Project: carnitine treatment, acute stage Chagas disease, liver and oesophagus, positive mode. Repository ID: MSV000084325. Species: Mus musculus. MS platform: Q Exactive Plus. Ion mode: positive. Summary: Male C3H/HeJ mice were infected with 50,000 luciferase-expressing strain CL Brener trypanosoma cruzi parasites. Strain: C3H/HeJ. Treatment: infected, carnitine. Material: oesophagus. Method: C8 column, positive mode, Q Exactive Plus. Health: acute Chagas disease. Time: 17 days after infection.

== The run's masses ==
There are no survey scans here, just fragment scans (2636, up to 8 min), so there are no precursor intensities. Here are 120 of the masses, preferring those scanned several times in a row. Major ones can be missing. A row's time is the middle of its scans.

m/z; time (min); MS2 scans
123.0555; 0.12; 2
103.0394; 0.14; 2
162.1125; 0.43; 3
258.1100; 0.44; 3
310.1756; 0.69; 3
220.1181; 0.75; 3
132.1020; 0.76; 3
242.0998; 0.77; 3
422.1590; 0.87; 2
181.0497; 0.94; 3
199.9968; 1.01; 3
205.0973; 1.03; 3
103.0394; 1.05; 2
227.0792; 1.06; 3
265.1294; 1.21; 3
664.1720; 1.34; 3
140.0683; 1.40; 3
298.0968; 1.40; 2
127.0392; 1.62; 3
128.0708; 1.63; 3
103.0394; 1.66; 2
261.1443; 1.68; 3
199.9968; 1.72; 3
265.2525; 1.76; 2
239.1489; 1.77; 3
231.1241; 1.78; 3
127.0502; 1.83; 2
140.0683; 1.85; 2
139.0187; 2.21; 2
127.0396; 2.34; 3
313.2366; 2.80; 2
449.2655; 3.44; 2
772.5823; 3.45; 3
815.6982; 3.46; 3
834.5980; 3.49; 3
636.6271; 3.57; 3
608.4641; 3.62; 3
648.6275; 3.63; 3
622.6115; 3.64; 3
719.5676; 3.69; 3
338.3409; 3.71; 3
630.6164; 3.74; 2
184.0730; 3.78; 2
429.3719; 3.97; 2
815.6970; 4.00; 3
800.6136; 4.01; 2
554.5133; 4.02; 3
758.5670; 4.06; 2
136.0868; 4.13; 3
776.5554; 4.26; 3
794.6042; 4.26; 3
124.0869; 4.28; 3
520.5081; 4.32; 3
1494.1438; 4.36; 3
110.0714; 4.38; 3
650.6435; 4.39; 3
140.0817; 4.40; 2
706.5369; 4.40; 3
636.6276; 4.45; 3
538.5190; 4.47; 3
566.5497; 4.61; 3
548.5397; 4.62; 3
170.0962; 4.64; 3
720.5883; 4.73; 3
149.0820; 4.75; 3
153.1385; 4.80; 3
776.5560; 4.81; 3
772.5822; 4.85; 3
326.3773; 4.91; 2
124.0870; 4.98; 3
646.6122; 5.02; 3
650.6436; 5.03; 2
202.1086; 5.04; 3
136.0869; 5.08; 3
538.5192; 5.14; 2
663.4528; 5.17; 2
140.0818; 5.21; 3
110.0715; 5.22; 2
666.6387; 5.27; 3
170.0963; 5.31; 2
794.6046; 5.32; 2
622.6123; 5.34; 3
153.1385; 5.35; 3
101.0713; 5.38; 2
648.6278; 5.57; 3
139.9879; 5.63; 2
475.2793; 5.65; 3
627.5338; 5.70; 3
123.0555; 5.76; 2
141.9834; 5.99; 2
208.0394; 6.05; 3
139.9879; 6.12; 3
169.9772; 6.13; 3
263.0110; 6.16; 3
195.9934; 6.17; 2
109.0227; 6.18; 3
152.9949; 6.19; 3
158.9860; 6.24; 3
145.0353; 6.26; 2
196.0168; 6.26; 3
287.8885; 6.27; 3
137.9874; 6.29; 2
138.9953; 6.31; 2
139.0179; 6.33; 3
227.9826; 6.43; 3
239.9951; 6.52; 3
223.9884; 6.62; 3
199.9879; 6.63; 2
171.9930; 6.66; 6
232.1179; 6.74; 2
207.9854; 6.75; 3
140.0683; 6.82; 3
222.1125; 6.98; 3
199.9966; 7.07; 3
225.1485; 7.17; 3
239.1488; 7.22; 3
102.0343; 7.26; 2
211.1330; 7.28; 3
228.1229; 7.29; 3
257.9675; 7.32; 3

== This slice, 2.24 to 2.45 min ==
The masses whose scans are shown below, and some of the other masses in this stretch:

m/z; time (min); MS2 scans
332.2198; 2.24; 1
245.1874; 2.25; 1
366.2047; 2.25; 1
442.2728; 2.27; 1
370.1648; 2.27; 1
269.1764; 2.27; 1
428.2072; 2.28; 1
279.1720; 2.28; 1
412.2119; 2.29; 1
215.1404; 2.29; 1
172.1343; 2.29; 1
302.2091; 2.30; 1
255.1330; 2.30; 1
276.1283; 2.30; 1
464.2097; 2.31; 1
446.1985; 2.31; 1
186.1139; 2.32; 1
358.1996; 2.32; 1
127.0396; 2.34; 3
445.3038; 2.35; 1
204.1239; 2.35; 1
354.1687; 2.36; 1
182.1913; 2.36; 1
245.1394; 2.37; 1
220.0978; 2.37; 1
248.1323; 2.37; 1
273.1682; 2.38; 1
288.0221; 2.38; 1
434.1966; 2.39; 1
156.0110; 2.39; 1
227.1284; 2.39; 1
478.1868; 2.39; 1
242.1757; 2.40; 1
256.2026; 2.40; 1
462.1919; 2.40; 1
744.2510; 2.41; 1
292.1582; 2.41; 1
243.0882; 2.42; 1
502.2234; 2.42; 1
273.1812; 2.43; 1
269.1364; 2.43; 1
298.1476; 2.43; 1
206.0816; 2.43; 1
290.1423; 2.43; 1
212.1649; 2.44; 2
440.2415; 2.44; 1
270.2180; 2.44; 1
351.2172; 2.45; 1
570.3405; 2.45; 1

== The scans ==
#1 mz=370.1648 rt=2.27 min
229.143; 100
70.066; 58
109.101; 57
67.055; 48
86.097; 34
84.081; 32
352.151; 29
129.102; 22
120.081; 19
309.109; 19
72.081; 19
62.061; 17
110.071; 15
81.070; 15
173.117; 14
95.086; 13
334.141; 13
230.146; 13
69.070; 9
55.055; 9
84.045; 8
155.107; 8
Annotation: Tentatively the lipid LPE 9:1;O (C14H28NO8P, [M+H]+). (p = 0.91).
Assigned peaks:
55.055 = C4H7+
62.061 = C2H8NO+
67.055 = C5H7+
69.070 = C5H9+
70.066 = C4H8N+
72.081 = C4H10N+
81.070 = C6H9+
84.045 = C4H6NO+
84.081 = C5H10N+
86.097 = C5H12N+
95.086 = C7H11+
109.101 = C8H13+
120.081 = C8H10N+
155.107 = C9H15O2+
173.117 = C9H17O3+
229.143 = C12H21O4+
309.109 = C12H22O7P+
334.141 = C14H25NO6P+
352.151 = C14H27NO7P+

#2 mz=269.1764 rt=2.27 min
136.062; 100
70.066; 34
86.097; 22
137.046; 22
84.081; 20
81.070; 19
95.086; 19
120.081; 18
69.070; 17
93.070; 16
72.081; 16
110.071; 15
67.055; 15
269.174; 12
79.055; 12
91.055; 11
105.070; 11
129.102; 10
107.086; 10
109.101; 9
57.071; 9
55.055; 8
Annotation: Low-mass fragments fit 120.081 C8H10N+, 110.071 C5H8N3+, 109.101 C8H13+, 107.086 C8H11+, 105.070 C8H9+, 95.086 C7H11+, 93.070 C7H9+, 91.055 C7H7+, 86.097 C5H12N+, 84.081 C5H10N+, 81.070 C6H9+, 79.055 C6H7+, 72.081 C4H10N+, 70.066 C4H8N+, 69.070 C5H9+, 67.055 C5H7+, 57.071 C4H9+, 55.055 C4H7+. Often a marker: 120.081 (phenylalanine immonium), 110.071 (histidine immonium), 86.097 (leucine or isoleucine immonium); isomers are possible. No formula scored well. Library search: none.

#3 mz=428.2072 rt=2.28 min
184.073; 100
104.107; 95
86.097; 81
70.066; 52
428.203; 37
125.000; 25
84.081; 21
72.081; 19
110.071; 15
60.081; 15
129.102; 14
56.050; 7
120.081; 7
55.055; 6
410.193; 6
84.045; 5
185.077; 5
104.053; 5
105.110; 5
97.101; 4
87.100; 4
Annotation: Likely the lipid LPC 9:1;O2 (C17H34NO9P, [M+H]+). (p = 0.75).
Assigned peaks:
55.055 = C4H7+
56.050 = C3H6N+
60.081 = C3H10N+
70.066 = C4H8N+
72.081 = C4H10N+
84.045 = C4H6NO+
84.081 = C5H10N+
86.097 = C5H12N+
97.101 = C7H13+
104.107 = C5H14NO+
120.081 = C8H10N+
125.000 = C2H6O4P+
184.073 = C5H15NO4P+
410.193 = C17H33NO8P+
428.203 = C17H35NO9P+ precursor

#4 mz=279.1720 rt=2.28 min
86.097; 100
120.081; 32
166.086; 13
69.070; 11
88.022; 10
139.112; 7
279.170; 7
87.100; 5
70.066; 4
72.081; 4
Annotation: [M+H]+ of C15H22N2O3; probably H-Leu-Phe-OH, CC(C)CC(N)C(=O)NC(Cc1ccccc1)C(=O)O or a near isomer. (p = 0.70). Class: Carboxylic acids and derivatives.
Assigned peaks:
69.070 = C5H9+
70.066 = C4H8N+
72.081 = C4H10N+
86.097 = C5H12N+
120.081 = C8H10N+
139.112 = C9H15O+
166.086 = C9H12NO2+
279.170 = C15H23N2O3+ precursor
Structure candidates for C15H22N2O3 [M+H]+, most likely first:
H-Leu-Phe-OH, CC(C)CC(N)C(=O)NC(Cc1ccccc1)C(=O)O, p=50%
H-Ile-Phe, CCC(C)C(N)C(=O)NC(Cc1ccccc1)C(=O)O, p=6%
other, p=44%

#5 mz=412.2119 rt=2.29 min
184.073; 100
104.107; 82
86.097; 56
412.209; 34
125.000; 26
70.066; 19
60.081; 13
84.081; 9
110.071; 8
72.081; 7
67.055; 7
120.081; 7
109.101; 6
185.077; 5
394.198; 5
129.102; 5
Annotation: Tentatively the lipid LPC 9:1;O (C17H34NO8P, [M+H]+). (p = 0.74).
Assigned peaks:
60.081 = C3H10N+
67.055 = C5H7+
70.066 = C4H8N+
72.081 = C4H10N+
84.081 = C5H10N+
86.097 = C5H12N+
104.107 = C5H14NO+
109.101 = C8H13+
120.081 = C8H10N+
125.000 = C2H6O4P+
184.073 = C5H15NO4P+
394.198 = C17H33NO7P+
412.209 = C17H35NO8P+ precursor

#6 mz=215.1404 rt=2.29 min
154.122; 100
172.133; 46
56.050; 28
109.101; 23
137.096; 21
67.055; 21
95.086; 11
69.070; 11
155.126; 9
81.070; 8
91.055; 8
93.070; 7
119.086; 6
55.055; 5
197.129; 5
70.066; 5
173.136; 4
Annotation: [M+H]+ of C10H18N2O3, probably Dethiobiotin, CC1NC(=O)NC1CCCCCC(=O)O. (p = 0.77).
Assigned peaks:
55.055 = C4H7+
56.050 = C3H6N+
67.055 = C5H7+
69.070 = C5H9+
70.066 = C4H8N+
81.070 = C6H9+
91.055 = C7H7+
93.070 = C7H9+
95.086 = C7H11+
109.101 = C8H13+
119.086 = C9H11+
137.096 = C9H13O+
154.122 = C9H16NO+
172.133 = C9H18NO2+
197.129 = C10H17N2O2+
Structure candidates for C10H18N2O3 [M+H]+, most likely first:
Dethiobiotin, CC1NC(=O)NC1CCCCCC(=O)O, p=77%
other, p=23%

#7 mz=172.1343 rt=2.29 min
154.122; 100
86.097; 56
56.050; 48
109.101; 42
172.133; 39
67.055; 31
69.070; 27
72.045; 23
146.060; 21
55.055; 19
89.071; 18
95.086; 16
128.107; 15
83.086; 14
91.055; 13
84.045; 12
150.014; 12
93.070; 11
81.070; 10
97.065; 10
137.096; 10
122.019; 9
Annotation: Tentatively gabapentin, NCC1(CC(=O)O)CCCCC1 (C9H17NO2, [M+H]+). (p = 0.64).
Assigned peaks:
55.055 = C4H7+
56.050 = C3H6N+
67.055 = C5H7+
69.070 = C5H9+
72.045 = C3H6NO+
81.070 = C6H9+
83.086 = C6H11+
84.045 = C4H6NO+
86.097 = C5H12N+
91.055 = C7H7+
93.070 = C7H9+
95.086 = C7H11+
97.065 = C6H9O+
109.101 = C8H13+
128.107 = C7H14NO+
137.096 = C9H13O+
154.122 = C9H16NO+
172.133 = C9H18NO2+ precursor
Structure candidates for C9H17NO2 [M+H]+, most likely first:
gabapentin, NCC1(CC(=O)O)CCCCC1, p=64%
other, p=36%

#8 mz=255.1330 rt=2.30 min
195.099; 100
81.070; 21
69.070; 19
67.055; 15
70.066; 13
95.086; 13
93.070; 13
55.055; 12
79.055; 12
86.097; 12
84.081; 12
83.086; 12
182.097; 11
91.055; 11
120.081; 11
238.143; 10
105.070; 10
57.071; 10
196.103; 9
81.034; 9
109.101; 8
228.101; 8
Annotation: Tentative composition C12H19N2O4+. This ion alone may not settle the call. (p = 0.66).
Assigned peaks:
55.055 = C4H7+
57.071 = C4H9+
67.055 = C5H7+
69.070 = C5H9+
70.066 = C4H8N+
79.055 = C6H7+
81.034 = C5H5O+
81.070 = C6H9+
83.086 = C6H11+
84.081 = C5H10N+
86.097 = C5H12N+
91.055 = C7H7+
93.070 = C7H9+
95.086 = C7H11+
105.070 = C8H9+
109.101 = C8H13+
120.081 = C8H10N+

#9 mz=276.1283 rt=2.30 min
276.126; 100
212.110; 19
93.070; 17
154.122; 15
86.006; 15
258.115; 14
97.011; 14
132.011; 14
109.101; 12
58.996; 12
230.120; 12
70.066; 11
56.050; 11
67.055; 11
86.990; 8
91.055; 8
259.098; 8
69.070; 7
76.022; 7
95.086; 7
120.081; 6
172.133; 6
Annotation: Tentatively 2-(7-carboxyheptyl)-1,3-thiazolidine-4-carboxylic acid, O=C(O)CCCCCCCC1NC(C(=O)O)CS1 (C12H21NO4S, [M+H]+). (p = 0.68). Class: Carboxylic acids and derivatives.
Assigned peaks:
56.050 = C3H6N+
58.996 = C2H3S+
67.055 = C5H7+
69.070 = C5H9+
70.066 = C4H8N+
76.022 = C2H6NS+
86.006 = C3H4NS+
86.990 = C3H3OS+
91.055 = C7H7+
93.070 = C7H9+
95.086 = C7H11+
97.011 = C5H5S+
109.101 = C8H13+
120.081 = C8H10N+
132.011 = C4H6NO2S+
154.122 = C9H16NO+
172.133 = C9H18NO2+
212.110 = C11H18NOS+
230.120 = C11H20NO2S+
258.115 = C12H20NO3S+
276.126 = C12H22NO4S+ precursor
Structure candidates for C12H21NO4S [M+H]+, most likely first:
2-(7-carboxyheptyl)-1,3-thiazolidine-4-carboxylic acid, O=C(O)CCCCCCCC1NC(C(=O)O)CS1, p=68%
other, p=32%

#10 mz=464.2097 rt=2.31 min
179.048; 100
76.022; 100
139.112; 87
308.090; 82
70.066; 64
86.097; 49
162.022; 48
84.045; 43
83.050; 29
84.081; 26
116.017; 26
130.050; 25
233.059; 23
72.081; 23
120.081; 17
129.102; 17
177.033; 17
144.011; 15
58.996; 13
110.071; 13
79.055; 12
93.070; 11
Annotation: Low-mass fragments fit 130.050 C5H8NO3+, 120.081 C8H10N+, 93.070 C7H9+, 86.097 C5H12N+, 84.081 C5H10N+, 84.045 C4H6NO+, 83.050 C5H7O+, 79.055 C6H7+, 72.081 C4H10N+, 70.066 C4H8N+. Often a marker: 120.081 (phenylalanine immonium), 84.081 (lysine or pipecolate immonium), 84.045 (glutamate or glutamine fragment); isomers are possible. No formula scored well. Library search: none.

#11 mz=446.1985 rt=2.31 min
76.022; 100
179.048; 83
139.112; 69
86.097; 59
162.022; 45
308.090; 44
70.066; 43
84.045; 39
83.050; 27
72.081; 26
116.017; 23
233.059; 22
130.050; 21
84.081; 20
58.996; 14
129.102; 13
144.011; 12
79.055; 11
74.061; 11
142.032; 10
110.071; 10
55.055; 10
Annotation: Tentative composition C19H32N3O7S+. (p = 0.88). Class: Carboxylic acids and derivatives.
Assigned peaks:
55.055 = C4H7+
58.996 = C2H3S+
70.066 = C4H8N+
72.081 = C4H10N+
74.061 = C3H8NO+
76.022 = C2H6NS+
79.055 = C6H7+
83.050 = C5H7O+
84.045 = C4H6NO+
84.081 = C5H10N+
86.097 = C5H12N+
110.071 = C5H8N3+
116.017 = C4H6NOS+
129.102 = C6H13N2O+
130.050 = C5H8NO3+
139.112 = C9H15O+
142.032 = C6H8NOS+
144.011 = C5H6NO2S+
162.022 = C5H8NO3S+
179.048 = C5H11N2O3S+
233.059 = C8H13N2O4S+
308.090 = C10H18N3O6S+
Structure candidates, most likely first:
CCCCCCC=CC(=O)NC(CCC(=O)NC(CS)C(=O)NCC(=O)O)C(=O)O as [M+H]+, p=15%
CCCCC=CC(CC=O)SCC(NC(=O)CCC(N)C(=O)O)C(=O)NCC(=O)O as [M+H]+, p=11%
GSHNA, CCCCCC1OC(O)CC1SCC(NC(=O)CCC(N)C(=O)O)C(=O)NCC(=O)O as [M+H-H2O]+, p=5%
4-hydroxynonenal glutathione, CCCCCC(O)C(CC=O)SCC(NC(=O)CCC(N)C(=O)O)C(=O)NCC(=O)O as [M+H-H2O]+, p=4%
other, p=65%

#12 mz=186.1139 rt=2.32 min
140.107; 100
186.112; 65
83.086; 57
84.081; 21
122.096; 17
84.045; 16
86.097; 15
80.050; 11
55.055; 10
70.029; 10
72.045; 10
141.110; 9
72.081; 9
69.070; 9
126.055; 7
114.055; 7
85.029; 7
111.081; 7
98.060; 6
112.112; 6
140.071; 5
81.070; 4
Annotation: Low-mass fragments fit 122.096 C8H12N+, 114.055 C5H8NO2+, 112.112 C7H14N+, 86.097 C5H12N+, 85.029 C4H5O2+, 84.081 C5H10N+, 84.045 C4H6NO+, 83.086 C6H11+, 80.050 C5H6N+, 72.081 C4H10N+, 72.045 C3H6NO+, 70.029 C3H4NO+, 69.070 C5H9+, 55.055 C4H7+. Often a marker: 84.081 (lysine or pipecolate immonium), 84.045 (glutamate or glutamine fragment); isomers are possible. No formula scored well. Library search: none.

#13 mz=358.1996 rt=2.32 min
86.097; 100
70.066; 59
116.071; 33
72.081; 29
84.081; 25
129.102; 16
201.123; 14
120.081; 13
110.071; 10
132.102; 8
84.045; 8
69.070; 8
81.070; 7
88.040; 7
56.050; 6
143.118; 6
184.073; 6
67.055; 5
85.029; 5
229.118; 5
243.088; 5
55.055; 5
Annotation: Low-mass fragments fit 120.081 C8H10N+, 116.071 C5H10NO2+, 88.040 C3H6NO2+, 86.097 C5H12N+, 85.029 C4H5O2+, 84.081 C5H10N+, 84.045 C4H6NO+, 81.070 C6H9+, 72.081 C4H10N+, 70.066 C4H8N+, 69.070 C5H9+, 67.055 C5H7+, 56.050 C3H6N+. Often a marker: 84.081 (lysine or pipecolate immonium), 70.066 (proline immonium); isomers are possible. No formula scored well. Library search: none.

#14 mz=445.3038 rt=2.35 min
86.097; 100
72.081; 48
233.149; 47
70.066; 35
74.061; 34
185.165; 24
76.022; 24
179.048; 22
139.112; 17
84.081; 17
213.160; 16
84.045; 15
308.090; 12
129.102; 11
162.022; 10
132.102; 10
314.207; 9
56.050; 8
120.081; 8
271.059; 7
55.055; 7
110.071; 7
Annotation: Likely formula C21H40N4O6 ([M+H]+, ion C21H41N4O6+). A better scan would help confirm this. (p = 0.86).
Assigned peaks:
55.055 = C4H7+
56.050 = C3H6N+
70.066 = C4H8N+
72.081 = C4H10N+
74.061 = C3H8NO+
84.045 = C4H6NO+
84.081 = C5H10N+
86.097 = C5H12N+
110.071 = C5H8N3+
120.081 = C8H10N+
129.102 = C6H13N2O+
132.102 = C6H14NO2+
139.112 = C9H15O+
185.165 = C10H21N2O+
213.160 = C11H21N2O2+
233.149 = C10H21N2O4+
314.207 = C15H28N3O4+

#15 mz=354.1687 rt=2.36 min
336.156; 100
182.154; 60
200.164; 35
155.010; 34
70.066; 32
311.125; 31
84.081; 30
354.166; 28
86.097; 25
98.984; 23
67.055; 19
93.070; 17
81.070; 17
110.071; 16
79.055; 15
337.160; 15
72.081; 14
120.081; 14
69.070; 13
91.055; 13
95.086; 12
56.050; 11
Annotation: Low-mass fragments fit 120.081 C8H10N+, 95.086 C7H11+, 93.070 C7H9+, 91.055 C7H7+, 86.097 C5H12N+, 84.081 C5H10N+, 81.070 C6H9+, 79.055 C6H7+, 72.081 C4H10N+, 70.066 C4H8N+, 69.070 C5H9+, 67.055 C5H7+, 56.050 C3H6N+. Often a marker: 84.081 (lysine or pipecolate immonium), 70.066 (proline immonium); isomers are possible. Formula candidates: C14H29NO7P+, score 0.45. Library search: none.

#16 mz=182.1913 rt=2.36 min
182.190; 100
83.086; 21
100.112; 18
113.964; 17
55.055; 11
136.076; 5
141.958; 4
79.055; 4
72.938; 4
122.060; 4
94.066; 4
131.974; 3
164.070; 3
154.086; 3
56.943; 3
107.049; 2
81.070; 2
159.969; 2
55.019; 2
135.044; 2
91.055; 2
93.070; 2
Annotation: Tentative composition C12H24N+.

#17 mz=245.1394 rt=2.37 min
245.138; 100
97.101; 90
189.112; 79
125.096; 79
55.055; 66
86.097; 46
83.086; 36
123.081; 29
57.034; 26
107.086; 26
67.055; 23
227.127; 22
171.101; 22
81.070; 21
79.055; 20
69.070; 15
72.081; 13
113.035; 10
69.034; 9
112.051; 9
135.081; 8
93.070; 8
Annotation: Losses from the precursor: C6H10O5 to 83.086. Low-mass fragments fit 107.086 C8H11+, 97.101 C7H13+, 93.070 C7H9+, 86.097 C5H12N+, 83.086 C6H11+, 81.070 C6H9+, 79.055 C6H7+, 72.081 C4H10N+, 69.070 C5H9+, 69.034 C4H5O+, 67.055 C5H7+, 57.034 C3H5O+, 55.055 C4H7+. Often a marker: 86.097 (leucine or isoleucine immonium); isomers are possible. No formula scored well. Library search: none.

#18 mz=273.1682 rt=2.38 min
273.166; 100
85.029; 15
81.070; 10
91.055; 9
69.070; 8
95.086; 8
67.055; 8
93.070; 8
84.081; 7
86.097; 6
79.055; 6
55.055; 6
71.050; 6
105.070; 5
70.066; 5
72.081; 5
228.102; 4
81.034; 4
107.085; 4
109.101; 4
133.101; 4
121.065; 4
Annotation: Low-mass fragments fit 133.101 C10H13+, 109.101 C8H13+, 107.085 C8H11+, 105.070 C8H9+, 95.086 C7H11+, 93.070 C7H9+, 91.055 C7H7+, 86.097 C5H12N+, 85.029 C4H5O2+, 84.081 C5H10N+, 81.070 C6H9+, 81.034 C5H5O+, 79.055 C6H7+, 72.081 C4H10N+, 71.050 C4H7O+, 70.066 C4H8N+, 69.070 C5H9+, 67.055 C5H7+, 55.055 C4H7+. Often a marker: 91.055 (benzyl or tropylium), 86.097 (leucine or isoleucine immonium), 84.081 (lysine or pipecolate immonium); isomers are possible. No formula scored well. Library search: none.

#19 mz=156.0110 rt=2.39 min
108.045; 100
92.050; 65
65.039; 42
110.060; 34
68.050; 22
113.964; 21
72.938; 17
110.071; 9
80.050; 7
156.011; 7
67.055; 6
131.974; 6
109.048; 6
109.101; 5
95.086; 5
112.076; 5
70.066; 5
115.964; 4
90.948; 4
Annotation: [M+H-H2O]+ of C6H7NO3S, probably Sulfanilic acid, Nc1ccc(S(=O)(=O)O)cc1. (p = 0.78).
Assigned peaks:
65.039 = C5H5+
68.050 = C4H6N+
80.050 = C5H6N+
92.050 = C6H6N+ from *c1ccc(N)cc1
108.045 = C6H6NO+
113.964 = C3NO2S+
156.011 = C6H6NO2S+ precursor
Structure candidates for C6H7NO3S [M+H-H2O]+, most likely first:
Sulfanilic acid, Nc1ccc(S(=O)(=O)O)cc1, p=78%
6-iminocyclohexa-1,4-diene-1-sulfonic acid, N=C1C=CCC=C1S(=O)(=O)O, p=7%
1H-azepine-3-sulfonic acid, O=S(=O)(O)C1=CNC=CC=C1, p=4%
other, p=11%

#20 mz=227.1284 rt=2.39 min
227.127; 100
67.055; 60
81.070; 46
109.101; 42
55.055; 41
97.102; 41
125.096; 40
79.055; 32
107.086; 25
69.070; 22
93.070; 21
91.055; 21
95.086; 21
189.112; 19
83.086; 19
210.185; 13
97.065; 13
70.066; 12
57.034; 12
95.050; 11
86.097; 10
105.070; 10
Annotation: Losses from the precursor: C5H8O4 to 95.086, C6H10O4 to 81.070. Low-mass fragments fit 109.101 C8H13+, 107.086 C8H11+, 105.070 C8H9+, 97.102 C7H13+, 95.086 C7H11+, 95.050 C6H7O+, 93.070 C7H9+, 91.055 C7H7+, 86.097 C5H12N+, 83.086 C6H11+, 81.070 C6H9+, 79.055 C6H7+, 70.066 C4H8N+, 69.070 C5H9+, 67.055 C5H7+, 57.034 C3H5O+, 55.055 C4H7+. Often a marker: 91.055 (benzyl or tropylium), 86.097 (leucine or isoleucine immonium), 70.066 (proline immonium); isomers are possible. Formula candidates: C13H15N4+, score 0.15. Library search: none.

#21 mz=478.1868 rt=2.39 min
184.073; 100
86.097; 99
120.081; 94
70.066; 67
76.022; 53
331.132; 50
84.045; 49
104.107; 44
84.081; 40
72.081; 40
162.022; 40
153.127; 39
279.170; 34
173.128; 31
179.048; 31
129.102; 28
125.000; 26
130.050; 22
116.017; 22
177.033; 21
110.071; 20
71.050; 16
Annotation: Low-mass fragments fit 130.050 C5H8NO3+, 120.081 C8H10N+, 110.071 C5H8N3+, 104.107 C5H14NO+, 86.097 C5H12N+, 84.081 C5H10N+, 84.045 C4H6NO+, 72.081 C4H10N+, 71.050 C4H7O+, 70.066 C4H8N+. Often a marker: 120.081 (phenylalanine immonium), 110.071 (histidine immonium), 104.107 (choline); isomers are possible. No formula scored well. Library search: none.

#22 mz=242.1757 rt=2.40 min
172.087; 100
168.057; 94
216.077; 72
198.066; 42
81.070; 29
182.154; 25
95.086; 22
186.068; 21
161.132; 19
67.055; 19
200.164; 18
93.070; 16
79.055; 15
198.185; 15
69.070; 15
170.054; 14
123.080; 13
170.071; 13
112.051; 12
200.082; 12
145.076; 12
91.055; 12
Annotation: Tentative composition C13H24NO3+. A better scan would help confirm this. Much of the strong signal is not assigned to this ion.

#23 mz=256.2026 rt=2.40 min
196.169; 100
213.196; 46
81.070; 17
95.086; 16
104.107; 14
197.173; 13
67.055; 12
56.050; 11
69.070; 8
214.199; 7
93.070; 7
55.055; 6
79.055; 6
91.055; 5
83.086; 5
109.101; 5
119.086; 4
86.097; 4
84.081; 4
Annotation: Formula candidates: C13H26N3O2+, score 0.76. If right, neutral C13H25N3O2, [M+H]+. Under C13H26N3O2+: assigned ions: 213.196 C12H25N2O+, 196.169 C12H22NO+, 119.086 C9H11+, 109.101 C8H13+, 104.107 C5H14NO+, 95.086 C7H11+, 93.070 C7H9+, 91.055 C7H7+, 86.097 C5H12N+, 84.081 C5H10N+, 83.086 C6H11+, 81.070 C6H9+, 79.055 C6H7+, 69.070 C5H9+, 67.055 C5H7+, 56.050 C3H6N+, 55.055 C4H7+. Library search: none.

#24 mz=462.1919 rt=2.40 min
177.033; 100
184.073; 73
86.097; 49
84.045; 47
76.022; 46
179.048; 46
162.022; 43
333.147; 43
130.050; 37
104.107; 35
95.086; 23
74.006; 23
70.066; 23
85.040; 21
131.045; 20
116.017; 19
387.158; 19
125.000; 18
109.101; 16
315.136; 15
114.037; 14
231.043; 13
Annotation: Low-mass fragments fit 130.050 C5H8NO3+, 109.101 C8H13+, 104.107 C5H14NO+, 95.086 C7H11+, 86.097 C5H12N+, 85.040 C3H5N2O+, 84.045 C4H6NO+, 70.066 C4H8N+. Often a marker: 104.107 (choline), 84.045 (glutamate or glutamine fragment), 70.066 (proline immonium); isomers are possible. Formula candidates: C19H32N3O8S+, score 0.12. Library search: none.

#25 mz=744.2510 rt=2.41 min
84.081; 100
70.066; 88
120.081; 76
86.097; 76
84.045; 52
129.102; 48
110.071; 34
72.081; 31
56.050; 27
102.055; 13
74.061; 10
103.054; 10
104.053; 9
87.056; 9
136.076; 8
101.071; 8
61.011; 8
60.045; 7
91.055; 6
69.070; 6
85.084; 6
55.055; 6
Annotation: Low-mass fragments fit 120.081 C8H10N+, 103.054 C8H7+, 102.055 C4H8NO2+, 101.071 C4H9N2O+, 91.055 C7H7+, 87.056 C3H7N2O+, 86.097 C5H12N+, 84.081 C5H10N+, 84.045 C4H6NO+, 74.061 C3H8NO+, 72.081 C4H10N+, 70.066 C4H8N+, 69.070 C5H9+, 60.045 C2H6NO+, 56.050 C3H6N+, 55.055 C4H7+. Often a marker: 120.081 (phenylalanine immonium), 86.097 (leucine or isoleucine immonium), 84.081 (lysine or pipecolate immonium); isomers are possible. No formula scored well. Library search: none.

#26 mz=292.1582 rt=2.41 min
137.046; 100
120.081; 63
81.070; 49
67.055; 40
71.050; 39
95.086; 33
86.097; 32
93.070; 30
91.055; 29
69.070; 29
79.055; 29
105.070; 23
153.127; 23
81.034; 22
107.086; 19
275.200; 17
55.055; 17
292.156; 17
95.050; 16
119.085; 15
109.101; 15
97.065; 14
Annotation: Low-mass fragments fit 120.081 C8H10N+, 119.085 C9H11+, 109.101 C8H13+, 107.086 C8H11+, 105.070 C8H9+, 95.086 C7H11+, 93.070 C7H9+, 91.055 C7H7+, 86.097 C5H12N+, 81.070 C6H9+, 81.034 C5H5O+, 79.055 C6H7+, 71.050 C4H7O+, 69.070 C5H9+, 67.055 C5H7+, 55.055 C4H7+. Often a marker: 120.081 (phenylalanine immonium), 91.055 (benzyl or tropylium), 86.097 (leucine or isoleucine immonium); isomers are possible. No formula scored well. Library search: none.

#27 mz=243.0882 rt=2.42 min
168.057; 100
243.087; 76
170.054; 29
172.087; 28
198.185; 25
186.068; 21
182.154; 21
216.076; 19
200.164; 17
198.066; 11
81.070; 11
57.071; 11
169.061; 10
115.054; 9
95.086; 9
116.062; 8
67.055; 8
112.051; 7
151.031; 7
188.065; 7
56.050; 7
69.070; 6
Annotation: Composition C12H11N4O2+; not identified further.

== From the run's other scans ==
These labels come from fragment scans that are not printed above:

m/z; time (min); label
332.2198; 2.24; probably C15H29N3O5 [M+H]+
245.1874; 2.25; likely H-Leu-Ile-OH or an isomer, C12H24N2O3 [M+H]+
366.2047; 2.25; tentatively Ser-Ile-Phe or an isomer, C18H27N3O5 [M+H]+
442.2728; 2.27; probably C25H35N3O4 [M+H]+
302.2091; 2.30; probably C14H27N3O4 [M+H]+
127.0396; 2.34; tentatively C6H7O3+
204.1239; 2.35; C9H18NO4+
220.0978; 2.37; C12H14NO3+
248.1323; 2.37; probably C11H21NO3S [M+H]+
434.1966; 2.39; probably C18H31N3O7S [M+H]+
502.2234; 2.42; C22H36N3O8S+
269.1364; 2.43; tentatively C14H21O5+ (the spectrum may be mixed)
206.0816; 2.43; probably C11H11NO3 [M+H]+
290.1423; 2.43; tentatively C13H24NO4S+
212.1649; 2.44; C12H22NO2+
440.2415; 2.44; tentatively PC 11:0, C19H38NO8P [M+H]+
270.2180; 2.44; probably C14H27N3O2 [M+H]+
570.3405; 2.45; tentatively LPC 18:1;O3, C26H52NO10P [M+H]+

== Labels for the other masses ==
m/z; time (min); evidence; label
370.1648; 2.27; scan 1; tentatively LPE 9:1;O, C14H28NO8P [M+H]+
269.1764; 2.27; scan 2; unassigned
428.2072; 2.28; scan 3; likely LPC 9:1;O2, C17H34NO9P [M+H]+
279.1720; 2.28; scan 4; likely H-Leu-Phe-OH or an isomer, C15H22N2O3 [M+H]+
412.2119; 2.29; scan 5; tentatively LPC 9:1;O, C17H34NO8P [M+H]+
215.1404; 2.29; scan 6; likely Dethiobiotin, C10H18N2O3 [M+H]+
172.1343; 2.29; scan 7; tentatively gabapentin, C9H17NO2 [M+H]+
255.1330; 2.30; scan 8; tentatively C12H19N2O4+
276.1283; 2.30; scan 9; tentatively 2-(7-carboxyheptyl)-1,3-thiazolidine-4-carboxylic acid, C12H21NO4S [M+H]+
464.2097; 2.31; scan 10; unassigned
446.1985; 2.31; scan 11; tentatively C19H32N3O7S+
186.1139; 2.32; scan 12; unassigned
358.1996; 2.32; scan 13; unassigned
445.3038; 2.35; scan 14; probably C21H40N4O6 [M+H]+
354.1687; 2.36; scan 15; unassigned
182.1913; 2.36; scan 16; tentatively C12H24N+
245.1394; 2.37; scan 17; unassigned
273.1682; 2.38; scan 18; unassigned
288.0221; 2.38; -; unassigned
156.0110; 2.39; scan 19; likely Sulfanilic acid, C6H7NO3S [M+H-H2O]+, usually a lab contaminant
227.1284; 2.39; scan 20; unassigned
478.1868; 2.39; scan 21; unassigned
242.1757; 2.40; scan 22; tentatively C13H24NO3+ (the spectrum may be mixed)
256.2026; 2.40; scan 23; unassigned
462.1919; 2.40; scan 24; unassigned
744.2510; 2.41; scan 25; unassigned
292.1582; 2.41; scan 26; unassigned
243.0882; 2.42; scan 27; probably C12H11N4O2+
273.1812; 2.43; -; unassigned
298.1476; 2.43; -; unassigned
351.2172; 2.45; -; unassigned